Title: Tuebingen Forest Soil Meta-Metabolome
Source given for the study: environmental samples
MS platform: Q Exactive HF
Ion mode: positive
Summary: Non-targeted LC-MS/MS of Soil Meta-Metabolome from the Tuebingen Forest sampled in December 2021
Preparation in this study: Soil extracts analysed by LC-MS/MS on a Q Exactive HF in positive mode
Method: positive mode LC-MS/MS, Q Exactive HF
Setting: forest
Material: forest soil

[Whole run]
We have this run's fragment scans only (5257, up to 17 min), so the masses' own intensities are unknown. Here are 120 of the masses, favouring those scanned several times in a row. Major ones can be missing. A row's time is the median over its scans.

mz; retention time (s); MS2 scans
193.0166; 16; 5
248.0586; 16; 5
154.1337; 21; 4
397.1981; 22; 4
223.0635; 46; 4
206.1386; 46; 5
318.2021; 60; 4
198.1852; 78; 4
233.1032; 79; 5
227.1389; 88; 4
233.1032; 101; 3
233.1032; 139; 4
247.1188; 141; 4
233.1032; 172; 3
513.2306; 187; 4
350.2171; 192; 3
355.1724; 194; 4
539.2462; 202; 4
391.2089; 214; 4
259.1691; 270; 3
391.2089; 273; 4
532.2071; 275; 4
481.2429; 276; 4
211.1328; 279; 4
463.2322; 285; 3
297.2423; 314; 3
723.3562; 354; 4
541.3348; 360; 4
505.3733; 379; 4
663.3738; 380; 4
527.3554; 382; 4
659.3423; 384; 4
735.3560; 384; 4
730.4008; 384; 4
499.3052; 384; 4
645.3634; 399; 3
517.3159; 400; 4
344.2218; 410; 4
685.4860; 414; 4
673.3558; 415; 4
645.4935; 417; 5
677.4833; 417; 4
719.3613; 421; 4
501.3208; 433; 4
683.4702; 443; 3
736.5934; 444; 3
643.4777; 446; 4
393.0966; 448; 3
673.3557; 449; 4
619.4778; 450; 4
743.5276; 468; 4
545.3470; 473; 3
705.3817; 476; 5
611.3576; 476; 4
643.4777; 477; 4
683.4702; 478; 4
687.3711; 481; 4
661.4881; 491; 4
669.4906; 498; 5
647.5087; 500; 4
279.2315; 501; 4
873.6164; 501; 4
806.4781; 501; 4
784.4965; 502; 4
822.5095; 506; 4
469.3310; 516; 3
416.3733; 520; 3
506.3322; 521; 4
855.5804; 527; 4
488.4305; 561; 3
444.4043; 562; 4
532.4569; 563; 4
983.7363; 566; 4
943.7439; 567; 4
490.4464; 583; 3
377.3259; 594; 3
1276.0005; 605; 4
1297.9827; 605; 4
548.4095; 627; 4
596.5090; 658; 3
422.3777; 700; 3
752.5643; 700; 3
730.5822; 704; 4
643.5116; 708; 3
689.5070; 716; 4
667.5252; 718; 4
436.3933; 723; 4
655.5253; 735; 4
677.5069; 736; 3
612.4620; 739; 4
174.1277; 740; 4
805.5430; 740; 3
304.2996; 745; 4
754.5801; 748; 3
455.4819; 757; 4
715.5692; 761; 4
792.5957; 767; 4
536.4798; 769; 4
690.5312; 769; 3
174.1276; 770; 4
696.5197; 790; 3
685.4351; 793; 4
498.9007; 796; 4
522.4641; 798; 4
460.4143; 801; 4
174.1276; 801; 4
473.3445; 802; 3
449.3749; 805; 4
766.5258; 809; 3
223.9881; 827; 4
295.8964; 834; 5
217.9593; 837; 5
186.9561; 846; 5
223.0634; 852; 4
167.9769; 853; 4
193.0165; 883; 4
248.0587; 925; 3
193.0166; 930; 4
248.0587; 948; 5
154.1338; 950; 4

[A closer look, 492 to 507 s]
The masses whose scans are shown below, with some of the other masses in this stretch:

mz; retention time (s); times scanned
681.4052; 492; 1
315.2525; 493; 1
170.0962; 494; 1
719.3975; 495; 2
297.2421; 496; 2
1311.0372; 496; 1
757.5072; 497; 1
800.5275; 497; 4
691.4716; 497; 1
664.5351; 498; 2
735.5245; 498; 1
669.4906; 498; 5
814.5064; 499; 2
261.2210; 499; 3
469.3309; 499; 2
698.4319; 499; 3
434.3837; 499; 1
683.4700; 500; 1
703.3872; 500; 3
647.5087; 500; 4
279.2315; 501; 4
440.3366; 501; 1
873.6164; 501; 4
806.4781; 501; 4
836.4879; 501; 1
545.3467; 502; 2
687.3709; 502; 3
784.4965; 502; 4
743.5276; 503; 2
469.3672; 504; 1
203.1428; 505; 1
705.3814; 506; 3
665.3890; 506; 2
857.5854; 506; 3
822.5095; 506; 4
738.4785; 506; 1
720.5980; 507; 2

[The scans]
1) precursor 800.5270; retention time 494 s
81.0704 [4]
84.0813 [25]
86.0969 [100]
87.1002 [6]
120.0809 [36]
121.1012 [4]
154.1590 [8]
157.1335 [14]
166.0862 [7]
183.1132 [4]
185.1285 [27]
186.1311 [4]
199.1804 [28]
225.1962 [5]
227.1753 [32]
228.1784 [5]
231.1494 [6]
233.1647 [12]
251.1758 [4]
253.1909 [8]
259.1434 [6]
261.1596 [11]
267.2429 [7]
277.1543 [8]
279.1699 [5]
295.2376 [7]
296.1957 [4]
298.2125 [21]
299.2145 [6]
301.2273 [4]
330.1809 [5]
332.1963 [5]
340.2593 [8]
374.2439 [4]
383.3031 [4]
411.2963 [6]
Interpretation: Ion formula probably C42H70N7O8+.
Peak formulas, by exact mass:
- 374.2439 = C21H32N3O3+
- 340.2593 = C18H34N3O3+
- 332.1963 = C18H26N3O3+
- 330.1809 = C18H24N3O3+
- 301.2273 = C19H29N2O+
- 298.2125 = C15H28N3O3+
- 295.2376 = C17H31N2O2+
- 279.1699 = C15H23N2O3+
- 277.1543 = C15H21N2O3+
- 267.2429 = C16H31N2O+
- 261.1596 = C15H21N2O2+
- 253.1909 = C14H25N2O2+
- 251.1758 = C14H23N2O2+
- 233.1647 = C14H21N2O+
- 231.1494 = C14H19N2O+
- 227.1753 = C12H23N2O2+
- 225.1962 = C13H25N2O+
- 199.1804 = C11H23N2O+
- 185.1285 = C9H17N2O2+
- 183.1132 = C9H15N2O2+
- 166.0862 = C9H12NO2+
- 157.1335 = C8H17N2O+
- 154.1590 = C10H20N+
- 120.0809 = C8H10N+
- 86.0969 = C5H12N+
- 84.0813 = C5H10N+
- 81.0704 = C6H9+

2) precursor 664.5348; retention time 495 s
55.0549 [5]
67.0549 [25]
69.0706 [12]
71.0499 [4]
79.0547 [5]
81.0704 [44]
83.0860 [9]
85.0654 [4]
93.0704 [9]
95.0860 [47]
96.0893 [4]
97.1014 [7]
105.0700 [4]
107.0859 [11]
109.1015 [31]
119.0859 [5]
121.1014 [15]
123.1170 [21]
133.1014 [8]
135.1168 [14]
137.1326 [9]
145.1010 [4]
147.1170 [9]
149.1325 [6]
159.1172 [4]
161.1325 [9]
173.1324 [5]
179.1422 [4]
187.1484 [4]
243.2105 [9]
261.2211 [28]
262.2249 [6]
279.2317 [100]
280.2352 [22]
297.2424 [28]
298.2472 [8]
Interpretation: Ion C36H74NO9+, likely [M+NH4]+ of C36H70O9; structure open.
Peak formulas, by exact mass:
- 297.2424 = C18H33O3+
- 279.2317 = C18H31O2+
- 261.2211 = C18H29O+
- 243.2105 = C18H27+
- 179.1422 = C12H19O+
- 173.1324 = C13H17+
- 161.1325 = C12H17+
- 149.1325 = C11H17+
- 137.1326 = C10H17+
- 119.0859 = C9H11+
- 109.1015 = C8H13+
- 107.0859 = C8H11+
- 105.0700 = C8H9+
- 97.1014 = C7H13+
- 95.0860 = C7H11+
- 93.0704 = C7H9+
- 85.0654 = C5H9O+
- 83.0860 = C6H11+
- 81.0704 = C6H9+
- 79.0547 = C6H7+
- 71.0499 = C4H7O+
- 69.0706 = C5H9+
- 67.0549 = C5H7+
- 55.0549 = C4H7+

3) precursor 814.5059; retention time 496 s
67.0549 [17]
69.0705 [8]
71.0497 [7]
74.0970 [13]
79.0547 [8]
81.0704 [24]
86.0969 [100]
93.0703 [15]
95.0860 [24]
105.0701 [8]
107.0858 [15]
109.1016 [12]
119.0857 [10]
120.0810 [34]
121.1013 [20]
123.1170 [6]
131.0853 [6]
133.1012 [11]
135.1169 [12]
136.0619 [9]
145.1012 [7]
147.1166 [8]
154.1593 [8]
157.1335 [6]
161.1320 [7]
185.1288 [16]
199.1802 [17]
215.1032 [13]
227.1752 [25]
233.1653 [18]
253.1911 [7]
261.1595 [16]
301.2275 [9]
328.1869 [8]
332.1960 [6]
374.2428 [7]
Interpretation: Small ions: 157.1335 C8H17N2O+, 154.1593 C10H20N+, 136.0619 C5H6N5+, 120.0810 C8H10N+, 119.0857 C9H11+, 109.1016 C8H13+, 107.0858 C8H11+, 105.0701 C8H9+, 95.0860 C7H11+, 93.0703 C7H9+, 86.0969 C5H12N+, 81.0704 C6H9+, 79.0547 C6H7+, 74.0970 C4H12N+, 71.0497 C4H7O+. Often a marker: 120.0810 (phenylalanine immonium), 86.0969 (leucine or isoleucine immonium); isomers are possible. No formula scored well. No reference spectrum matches.

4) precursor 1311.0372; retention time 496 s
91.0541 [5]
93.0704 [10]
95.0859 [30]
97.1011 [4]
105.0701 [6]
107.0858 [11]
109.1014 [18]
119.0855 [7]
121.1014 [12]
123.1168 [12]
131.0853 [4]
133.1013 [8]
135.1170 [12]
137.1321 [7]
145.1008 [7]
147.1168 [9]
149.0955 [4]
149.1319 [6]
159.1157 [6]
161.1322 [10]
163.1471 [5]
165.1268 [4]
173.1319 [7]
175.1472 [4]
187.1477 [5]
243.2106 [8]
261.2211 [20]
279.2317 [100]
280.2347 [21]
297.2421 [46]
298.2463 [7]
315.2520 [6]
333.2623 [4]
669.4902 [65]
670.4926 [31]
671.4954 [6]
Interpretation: Elutes with scan 2, and the two masses fit one molecule, C36H70O9, as [M+NH4]+ there and [2M+NH4]+ here. That would make the ion C72H144NO18+.
Peak formulas, by exact mass:
- 297.2421 = C18H33O3+
- 279.2317 = C18H31O2+
- 261.2211 = C18H29O+
- 243.2106 = C18H27+
- 187.1477 = C14H19+
- 173.1319 = C13H17+
- 165.1268 = C11H17O+
- 161.1322 = C12H17+
- 149.1319 = C11H17+
- 137.1321 = C10H17+
- 119.0855 = C9H11+
- 109.1014 = C8H13+
- 107.0858 = C8H11+
- 105.0701 = C8H9+
- 97.1011 = C7H13+
- 95.0859 = C7H11+
- 93.0704 = C7H9+
- 91.0541 = C7H7+

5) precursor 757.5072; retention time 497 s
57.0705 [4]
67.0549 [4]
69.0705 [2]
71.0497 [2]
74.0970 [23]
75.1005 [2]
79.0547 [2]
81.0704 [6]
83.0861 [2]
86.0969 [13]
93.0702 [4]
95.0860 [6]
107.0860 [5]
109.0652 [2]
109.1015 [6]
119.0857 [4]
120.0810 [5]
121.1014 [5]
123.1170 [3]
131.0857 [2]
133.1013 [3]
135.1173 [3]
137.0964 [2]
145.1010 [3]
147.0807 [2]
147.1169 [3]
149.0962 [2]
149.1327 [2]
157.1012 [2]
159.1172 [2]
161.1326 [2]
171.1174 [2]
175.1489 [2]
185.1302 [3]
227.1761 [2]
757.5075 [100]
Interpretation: Small ions: 171.1174 C13H15+, 161.1326 C12H17+, 157.1012 C12H13+, 149.1327 C11H17+, 149.0962 C10H13O+, 137.0964 C9H13O+, 120.0810 C8H10N+, 119.0857 C9H11+, 109.1015 C8H13+, 109.0652 C7H9O+, 107.0860 C8H11+, 95.0860 C7H11+, 93.0702 C7H9+, 86.0969 C5H12N+, 83.0861 C6H11+, 81.0704 C6H9+, 79.0547 C6H7+. Often a marker: 120.0810 (phenylalanine immonium), 86.0969 (leucine or isoleucine immonium); isomers are possible. No formula scored well. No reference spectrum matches.

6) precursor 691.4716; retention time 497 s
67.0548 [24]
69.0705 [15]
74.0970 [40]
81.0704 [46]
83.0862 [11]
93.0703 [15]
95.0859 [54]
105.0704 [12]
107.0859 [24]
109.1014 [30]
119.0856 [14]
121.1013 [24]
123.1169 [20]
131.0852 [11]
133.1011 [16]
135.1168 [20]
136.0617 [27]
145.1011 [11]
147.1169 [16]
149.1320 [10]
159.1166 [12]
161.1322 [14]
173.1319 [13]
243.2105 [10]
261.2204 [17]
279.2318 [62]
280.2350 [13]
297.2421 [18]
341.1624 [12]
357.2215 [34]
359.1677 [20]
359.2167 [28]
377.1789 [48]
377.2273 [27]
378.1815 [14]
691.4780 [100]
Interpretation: Elutes with scan 2, and the two masses fit one molecule, C36H70O9, as [M+NH4]+ there and [M+2Na-H]+ here. Going by this scan only: Small ions: 161.1322 C12H17+, 136.0617 C5H6N5+, 119.0856 C9H11+, 109.1014 C8H13+, 107.0859 C8H11+, 105.0704 C8H9+, 95.0859 C7H11+, 93.0703 C7H9+, 81.0704 C6H9+. Often a marker: 136.0617 (protonated adenine); isomers are possible. No formula scored well. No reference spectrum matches.

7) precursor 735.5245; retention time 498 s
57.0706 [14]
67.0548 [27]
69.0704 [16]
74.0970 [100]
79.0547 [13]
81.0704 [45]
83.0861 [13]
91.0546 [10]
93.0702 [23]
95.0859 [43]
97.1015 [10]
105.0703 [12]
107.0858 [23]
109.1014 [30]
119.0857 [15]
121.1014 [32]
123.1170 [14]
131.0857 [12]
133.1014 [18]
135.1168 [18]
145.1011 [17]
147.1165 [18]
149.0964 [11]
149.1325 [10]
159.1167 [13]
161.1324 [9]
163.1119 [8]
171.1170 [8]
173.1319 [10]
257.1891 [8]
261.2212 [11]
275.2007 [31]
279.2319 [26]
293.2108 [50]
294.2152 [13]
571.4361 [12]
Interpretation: Small ions: 171.1170 C13H15+, 163.1119 C11H15O+, 161.1324 C12H17+, 149.1325 C11H17+, 149.0964 C10H13O+, 119.0857 C9H11+, 109.1014 C8H13+, 107.0858 C8H11+, 105.0703 C8H9+, 97.1015 C7H13+, 95.0859 C7H11+, 93.0702 C7H9+, 91.0546 C7H7+, 81.0704 C6H9+, 79.0547 C6H7+. No formula scored well. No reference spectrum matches.

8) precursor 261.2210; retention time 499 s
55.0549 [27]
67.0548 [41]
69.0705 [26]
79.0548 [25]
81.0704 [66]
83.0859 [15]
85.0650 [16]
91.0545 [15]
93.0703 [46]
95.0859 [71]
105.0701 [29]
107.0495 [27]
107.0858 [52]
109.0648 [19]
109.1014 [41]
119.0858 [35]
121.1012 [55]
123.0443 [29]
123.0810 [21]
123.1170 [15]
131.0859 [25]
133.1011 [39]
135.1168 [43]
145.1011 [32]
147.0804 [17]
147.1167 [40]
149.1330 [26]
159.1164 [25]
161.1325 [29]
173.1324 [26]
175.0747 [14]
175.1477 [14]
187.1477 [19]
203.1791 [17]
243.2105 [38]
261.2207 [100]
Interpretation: Ion formula C18H29O+; adduct and structure open.
Peak formulas, by exact mass:
- 261.2207 = C18H29O+ (precursor)
- 243.2105 = C18H27+ (loss of H2O)
- 203.1791 = C15H23+ (loss of C3H6O)
- 187.1477 = C14H19+ (loss of C4H10O)
- 175.1477 = C13H19+ (loss of C5H10O)
- 173.1324 = C13H17+ (loss of C5H12O)
- 161.1325 = C12H17+ (loss of C6H12O)
- 149.1330 = C11H17+ (loss of C7H12O)
- 147.0804 = C10H11O+ (loss of C8H18)
- 123.0810 = C8H11O+ (loss of C10H18)
- 119.0858 = C9H11+ (loss of C9H18O)
- 109.1014 = C8H13+ (loss of C10H16O)
- 109.0648 = C7H9O+ (loss of C11H20)
- 107.0858 = C8H11+ (loss of C10H18O)
- 107.0495 = C7H7O+ (loss of C11H22)
- 105.0701 = C8H9+ (loss of C10H20O)
- 95.0859 = C7H11+ (loss of C11H18O)
- 93.0703 = C7H9+ (loss of C11H20O)
- 91.0545 = C7H7+ (loss of C11H22O)
- 85.0650 = C5H9O+ (loss of C13H20)
- 83.0859 = C6H11+ (loss of C12H18O)
- 81.0704 = C6H9+ (loss of C12H20O)
- 79.0548 = C6H7+ (loss of C12H22O)
- 69.0705 = C5H9+ (loss of C13H20O)
- 67.0548 = C5H7+ (loss of C13H22O)
- 55.0549 = C4H7+

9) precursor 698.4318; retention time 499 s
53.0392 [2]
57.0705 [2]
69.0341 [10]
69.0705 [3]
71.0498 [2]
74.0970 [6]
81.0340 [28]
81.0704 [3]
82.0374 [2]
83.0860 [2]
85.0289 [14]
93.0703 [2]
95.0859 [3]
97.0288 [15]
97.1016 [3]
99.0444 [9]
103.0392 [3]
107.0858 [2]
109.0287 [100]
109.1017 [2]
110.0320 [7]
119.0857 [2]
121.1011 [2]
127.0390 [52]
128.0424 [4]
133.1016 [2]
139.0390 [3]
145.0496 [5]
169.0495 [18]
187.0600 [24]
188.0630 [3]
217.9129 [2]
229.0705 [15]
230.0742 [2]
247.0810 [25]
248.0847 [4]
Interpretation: Ion C33H64NO14+, likely [M+NH4]+ of C33H60O14; structure open.
Peak formulas, by exact mass:
- 247.0810 = C10H15O7+
- 229.0705 = C10H13O6+
- 187.0600 = C8H11O5+
- 169.0495 = C8H9O4+
- 145.0496 = C6H9O4+
- 127.0390 = C6H7O3+
- 109.0287 = C6H5O2+
- 99.0444 = C5H7O2+
- 97.0288 = C5H5O2+
- 85.0289 = C4H5O2+
- 81.0340 = C5H5O+
- 69.0341 = C4H5O+
Ranked candidates for C33H60O14 [M+NH4]+:
- CC(=O)OCC1OC(OC2C(OC(C)CCCCCCCCCCCCCCCCC(=O)O)OC(CO)C(O)C2O)C(O)C(O)C1O (in silico) (0.08)
- COC(=O)CCCCCCCCCCCCCCCC(C)OC1OC(COC(C)=O)C(O)C(O)C1OC1OC(CO)C(O)C(O)C1O (0.03)
- other (0.89)

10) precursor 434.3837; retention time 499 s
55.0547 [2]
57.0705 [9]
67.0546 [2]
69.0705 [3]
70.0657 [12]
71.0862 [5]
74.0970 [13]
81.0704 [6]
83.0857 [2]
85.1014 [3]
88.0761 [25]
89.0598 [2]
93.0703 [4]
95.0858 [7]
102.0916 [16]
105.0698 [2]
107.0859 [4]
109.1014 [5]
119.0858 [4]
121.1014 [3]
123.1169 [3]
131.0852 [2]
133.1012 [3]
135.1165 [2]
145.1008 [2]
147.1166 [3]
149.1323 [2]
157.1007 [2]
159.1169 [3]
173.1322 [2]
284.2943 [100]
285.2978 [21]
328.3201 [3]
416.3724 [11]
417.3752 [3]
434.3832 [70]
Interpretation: Ranked ion formulas (unconfirmed): C24H52NO5+, score 0.88. Under C24H52NO5+: peaks explained: 284.2943 C18H38NO+, 109.1014 C8H13+, 107.0859 C8H11+, 102.0916 C5H12NO+, 95.0858 C7H11+, 88.0761 C4H10NO+, 81.0704 C6H9+, 74.0970 C4H12N+, 71.0862 C5H11+, 70.0657 C4H8N+, 57.0705 C4H9+. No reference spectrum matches.

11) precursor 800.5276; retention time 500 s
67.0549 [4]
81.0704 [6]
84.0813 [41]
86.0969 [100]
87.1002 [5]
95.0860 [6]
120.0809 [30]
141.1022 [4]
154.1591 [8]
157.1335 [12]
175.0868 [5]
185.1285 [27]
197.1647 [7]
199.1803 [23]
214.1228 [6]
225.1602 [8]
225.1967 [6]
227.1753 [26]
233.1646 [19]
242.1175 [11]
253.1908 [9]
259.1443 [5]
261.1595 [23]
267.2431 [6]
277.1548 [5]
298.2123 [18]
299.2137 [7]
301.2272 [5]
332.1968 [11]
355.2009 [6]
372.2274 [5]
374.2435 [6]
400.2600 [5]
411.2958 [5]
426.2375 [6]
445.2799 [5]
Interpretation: Ion formula probably C42H70N7O8+.
Peak formulas, by exact mass:
- 445.2799 = C23H41O8+
- 400.2600 = C23H34N3O3+
- 374.2435 = C21H32N3O3+
- 332.1968 = C18H26N3O3+
- 301.2272 = C19H29N2O+
- 298.2123 = C15H28N3O3+
- 277.1548 = C15H21N2O3+
- 267.2431 = C16H31N2O+
- 261.1595 = C15H21N2O2+
- 259.1443 = C15H19N2O2+
- 253.1908 = C14H25N2O2+
- 242.1175 = C15H16NO2+
- 233.1646 = C14H21N2O+
- 227.1753 = C12H23N2O2+
- 225.1967 = C13H25N2O+
- 225.1602 = C12H21N2O2+
- 214.1228 = C14H16NO+
- 199.1803 = C11H23N2O+
- 197.1647 = C11H21N2O+
- 185.1285 = C9H17N2O2+
- 175.0868 = C10H11N2O+
- 157.1335 = C8H17N2O+
- 154.1591 = C10H20N+
- 141.1022 = C7H13N2O+
- 120.0809 = C8H10N+
- 95.0860 = C7H11+
- 86.0969 = C5H12N+
- 84.0813 = C5H10N+
- 81.0704 = C6H9+
- 67.0549 = C5H7+

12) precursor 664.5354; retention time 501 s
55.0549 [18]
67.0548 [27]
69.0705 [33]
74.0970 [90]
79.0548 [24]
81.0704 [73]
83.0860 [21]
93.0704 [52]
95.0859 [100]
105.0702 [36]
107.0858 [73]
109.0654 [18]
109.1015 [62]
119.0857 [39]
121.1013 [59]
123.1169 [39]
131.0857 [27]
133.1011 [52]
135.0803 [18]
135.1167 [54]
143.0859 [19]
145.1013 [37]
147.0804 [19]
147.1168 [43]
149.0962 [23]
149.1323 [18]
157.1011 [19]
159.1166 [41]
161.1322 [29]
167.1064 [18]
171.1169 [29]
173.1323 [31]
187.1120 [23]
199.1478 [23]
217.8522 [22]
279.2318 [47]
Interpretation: Ion formula C36H74NO9+; adduct and structure open. A better scan would help confirm this.
Peak formulas, by exact mass:
- 279.2318 = C18H31O2+
- 199.1478 = C15H19+
- 187.1120 = C13H15O+
- 173.1323 = C13H17+
- 171.1169 = C13H15+
- 167.1064 = C10H15O2+
- 161.1322 = C12H17+
- 157.1011 = C12H13+
- 149.1323 = C11H17+
- 149.0962 = C10H13O+
- 147.0804 = C10H11O+
- 143.0859 = C11H11+
- 135.0803 = C9H11O+
- 119.0857 = C9H11+
- 109.1015 = C8H13+
- 109.0654 = C7H9O+
- 107.0858 = C8H11+
- 105.0702 = C8H9+
- 95.0859 = C7H11+
- 93.0704 = C7H9+
- 83.0860 = C6H11+
- 81.0704 = C6H9+
- 79.0548 = C6H7+
- 69.0705 = C5H9+
- 67.0548 = C5H7+
- 55.0549 = C4H7+

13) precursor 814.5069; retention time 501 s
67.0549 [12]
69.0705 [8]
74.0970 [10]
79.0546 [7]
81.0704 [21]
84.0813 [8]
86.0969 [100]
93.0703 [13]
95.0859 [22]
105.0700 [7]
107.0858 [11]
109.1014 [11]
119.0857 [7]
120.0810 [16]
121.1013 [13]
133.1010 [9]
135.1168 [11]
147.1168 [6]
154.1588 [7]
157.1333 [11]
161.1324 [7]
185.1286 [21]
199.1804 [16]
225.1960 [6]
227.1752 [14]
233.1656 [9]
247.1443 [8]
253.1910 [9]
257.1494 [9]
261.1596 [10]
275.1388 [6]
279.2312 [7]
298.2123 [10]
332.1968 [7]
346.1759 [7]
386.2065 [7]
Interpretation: Small ions: 161.1324 C12H17+, 157.1333 C8H17N2O+, 154.1588 C10H20N+, 120.0810 C8H10N+, 119.0857 C9H11+, 109.1014 C8H13+, 107.0858 C8H11+, 105.0700 C8H9+, 95.0859 C7H11+, 93.0703 C7H9+, 86.0969 C5H12N+, 84.0813 C5H10N+, 81.0704 C6H9+, 79.0546 C6H7+. Often a marker: 120.0810 (phenylalanine immonium), 86.0969 (leucine or isoleucine immonium); isomers are possible. No formula scored well. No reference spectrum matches.

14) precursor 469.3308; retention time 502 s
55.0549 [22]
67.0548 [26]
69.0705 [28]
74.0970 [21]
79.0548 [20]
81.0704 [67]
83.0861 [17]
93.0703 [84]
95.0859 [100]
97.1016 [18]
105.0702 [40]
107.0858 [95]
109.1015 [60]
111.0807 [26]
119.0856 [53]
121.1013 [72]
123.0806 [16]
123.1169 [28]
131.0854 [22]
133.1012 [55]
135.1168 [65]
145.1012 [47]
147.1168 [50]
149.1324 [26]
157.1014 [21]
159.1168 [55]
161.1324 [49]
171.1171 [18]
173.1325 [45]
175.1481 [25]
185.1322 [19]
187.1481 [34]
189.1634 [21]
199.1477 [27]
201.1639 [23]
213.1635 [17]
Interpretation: Ion formula C30H45O4+; adduct and structure open.
Peak formulas, by exact mass:
- 213.1635 = C16H21+
- 201.1639 = C15H21+
- 199.1477 = C15H19+
- 189.1634 = C14H21+
- 187.1481 = C14H19+
- 185.1322 = C14H17+
- 175.1481 = C13H19+
- 173.1325 = C13H17+
- 171.1171 = C13H15+
- 161.1324 = C12H17+
- 157.1014 = C12H13+
- 149.1324 = C11H17+
- 123.0806 = C8H11O+
- 119.0856 = C9H11+
- 111.0807 = C7H11O+
- 109.1015 = C8H13+
- 107.0858 = C8H11+
- 105.0702 = C8H9+
- 97.1016 = C7H13+
- 95.0859 = C7H11+
- 93.0703 = C7H9+
- 83.0861 = C6H11+
- 81.0704 = C6H9+
- 79.0548 = C6H7+
- 69.0705 = C5H9+
- 67.0548 = C5H7+
- 55.0549 = C4H7+

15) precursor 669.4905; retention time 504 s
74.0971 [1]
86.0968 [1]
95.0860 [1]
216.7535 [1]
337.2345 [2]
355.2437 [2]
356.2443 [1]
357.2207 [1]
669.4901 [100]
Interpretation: Elutes with scan 2, and the two masses fit one molecule, C36H70O9, as [M+NH4]+ there and [M+Na]+ here. Without that clue: Small ions: 95.0860 C7H11+, 86.0968 C5H12N+. Often a marker: 86.0968 (leucine or isoleucine immonium); isomers are possible. No formula scored well. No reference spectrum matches.

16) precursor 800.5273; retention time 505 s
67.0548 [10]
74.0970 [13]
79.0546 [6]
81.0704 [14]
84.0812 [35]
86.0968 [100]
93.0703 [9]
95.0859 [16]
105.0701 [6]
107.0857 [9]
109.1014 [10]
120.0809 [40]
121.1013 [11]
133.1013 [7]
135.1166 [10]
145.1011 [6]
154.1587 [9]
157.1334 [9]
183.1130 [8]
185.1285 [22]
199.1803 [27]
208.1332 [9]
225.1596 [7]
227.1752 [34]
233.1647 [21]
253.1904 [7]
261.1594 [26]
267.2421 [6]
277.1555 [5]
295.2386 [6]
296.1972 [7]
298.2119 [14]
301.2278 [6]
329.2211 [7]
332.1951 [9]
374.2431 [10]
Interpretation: Ion formula probably C42H70N7O8+.
Peak formulas, by exact mass:
- 301.2278 = C19H29N2O+
- 298.2119 = C15H28N3O3+
- 296.1972 = C15H26N3O3+
- 295.2386 = C17H31N2O2+
- 277.1555 = C15H21N2O3+
- 261.1594 = C15H21N2O2+
- 253.1904 = C14H25N2O2+
- 233.1647 = C14H21N2O+
- 227.1752 = C12H23N2O2+
- 225.1596 = C12H21N2O2+
- 208.1332 = C12H18NO2+
- 199.1803 = C11H23N2O+
- 185.1285 = C9H17N2O2+
- 183.1130 = C9H15N2O2+
- 157.1334 = C8H17N2O+
- 154.1587 = C10H20N+
- 120.0809 = C8H10N+
- 109.1014 = C8H13+
- 107.0857 = C8H11+
- 105.0701 = C8H9+
- 95.0859 = C7H11+
- 93.0703 = C7H9+
- 86.0968 = C5H12N+
- 84.0812 = C5H10N+
- 81.0704 = C6H9+
- 79.0546 = C6H7+
- 74.0970 = C4H12N+
- 67.0548 = C5H7+

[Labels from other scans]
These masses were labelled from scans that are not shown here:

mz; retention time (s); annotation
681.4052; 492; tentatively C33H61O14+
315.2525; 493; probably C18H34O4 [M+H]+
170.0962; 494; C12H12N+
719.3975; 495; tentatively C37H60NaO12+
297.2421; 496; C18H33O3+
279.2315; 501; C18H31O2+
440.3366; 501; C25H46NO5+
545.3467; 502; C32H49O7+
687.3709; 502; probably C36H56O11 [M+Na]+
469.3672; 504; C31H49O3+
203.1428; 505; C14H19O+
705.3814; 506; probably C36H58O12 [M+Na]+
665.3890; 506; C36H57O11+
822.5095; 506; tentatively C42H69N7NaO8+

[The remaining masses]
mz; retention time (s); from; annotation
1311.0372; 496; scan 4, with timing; probably [2M+NH4]+ of the molecule that gives 664.5351 (C36H70O9)
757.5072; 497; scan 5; unknown
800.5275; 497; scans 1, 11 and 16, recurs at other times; tentatively C42H70N7O8+ (perhaps background, or a peak's tail)
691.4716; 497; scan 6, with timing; probably [M+2Na-H]+ of the molecule that gives 664.5351 (C36H70O9)
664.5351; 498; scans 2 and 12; probably C36H70O9 [M+NH4]+
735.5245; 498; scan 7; unknown
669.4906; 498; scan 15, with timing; probably [M+Na]+ of the molecule that gives 664.5351 (C36H70O9)
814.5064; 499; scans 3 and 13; unknown
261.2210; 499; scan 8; C18H29O+
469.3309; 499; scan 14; C30H45O4+
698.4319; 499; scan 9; probably C33H60O14 [M+NH4]+
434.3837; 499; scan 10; unknown
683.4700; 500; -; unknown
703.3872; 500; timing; probably [M+Na]+ of the molecule that gives 698.4319 (C33H60O14)
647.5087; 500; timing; probably [M+H]+ of the molecule that gives 664.5351 (C36H70O9)
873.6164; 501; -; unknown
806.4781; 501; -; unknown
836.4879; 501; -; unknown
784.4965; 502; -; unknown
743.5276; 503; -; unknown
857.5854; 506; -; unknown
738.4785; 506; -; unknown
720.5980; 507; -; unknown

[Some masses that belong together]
- At 498 s, 5 masses probably come from one molecule, C36H70O9: 664.5351 [M+NH4]+, 647.5087 [M+H]+, 669.4906 [M+Na]+, 691.4716 [M+2Na-H]+ and 1311.0372 [2M+NH4]+.
- At 499 s, 2 masses probably come from one molecule, C33H60O14: 698.4319 [M+NH4]+ and 703.3872 [M+Na]+.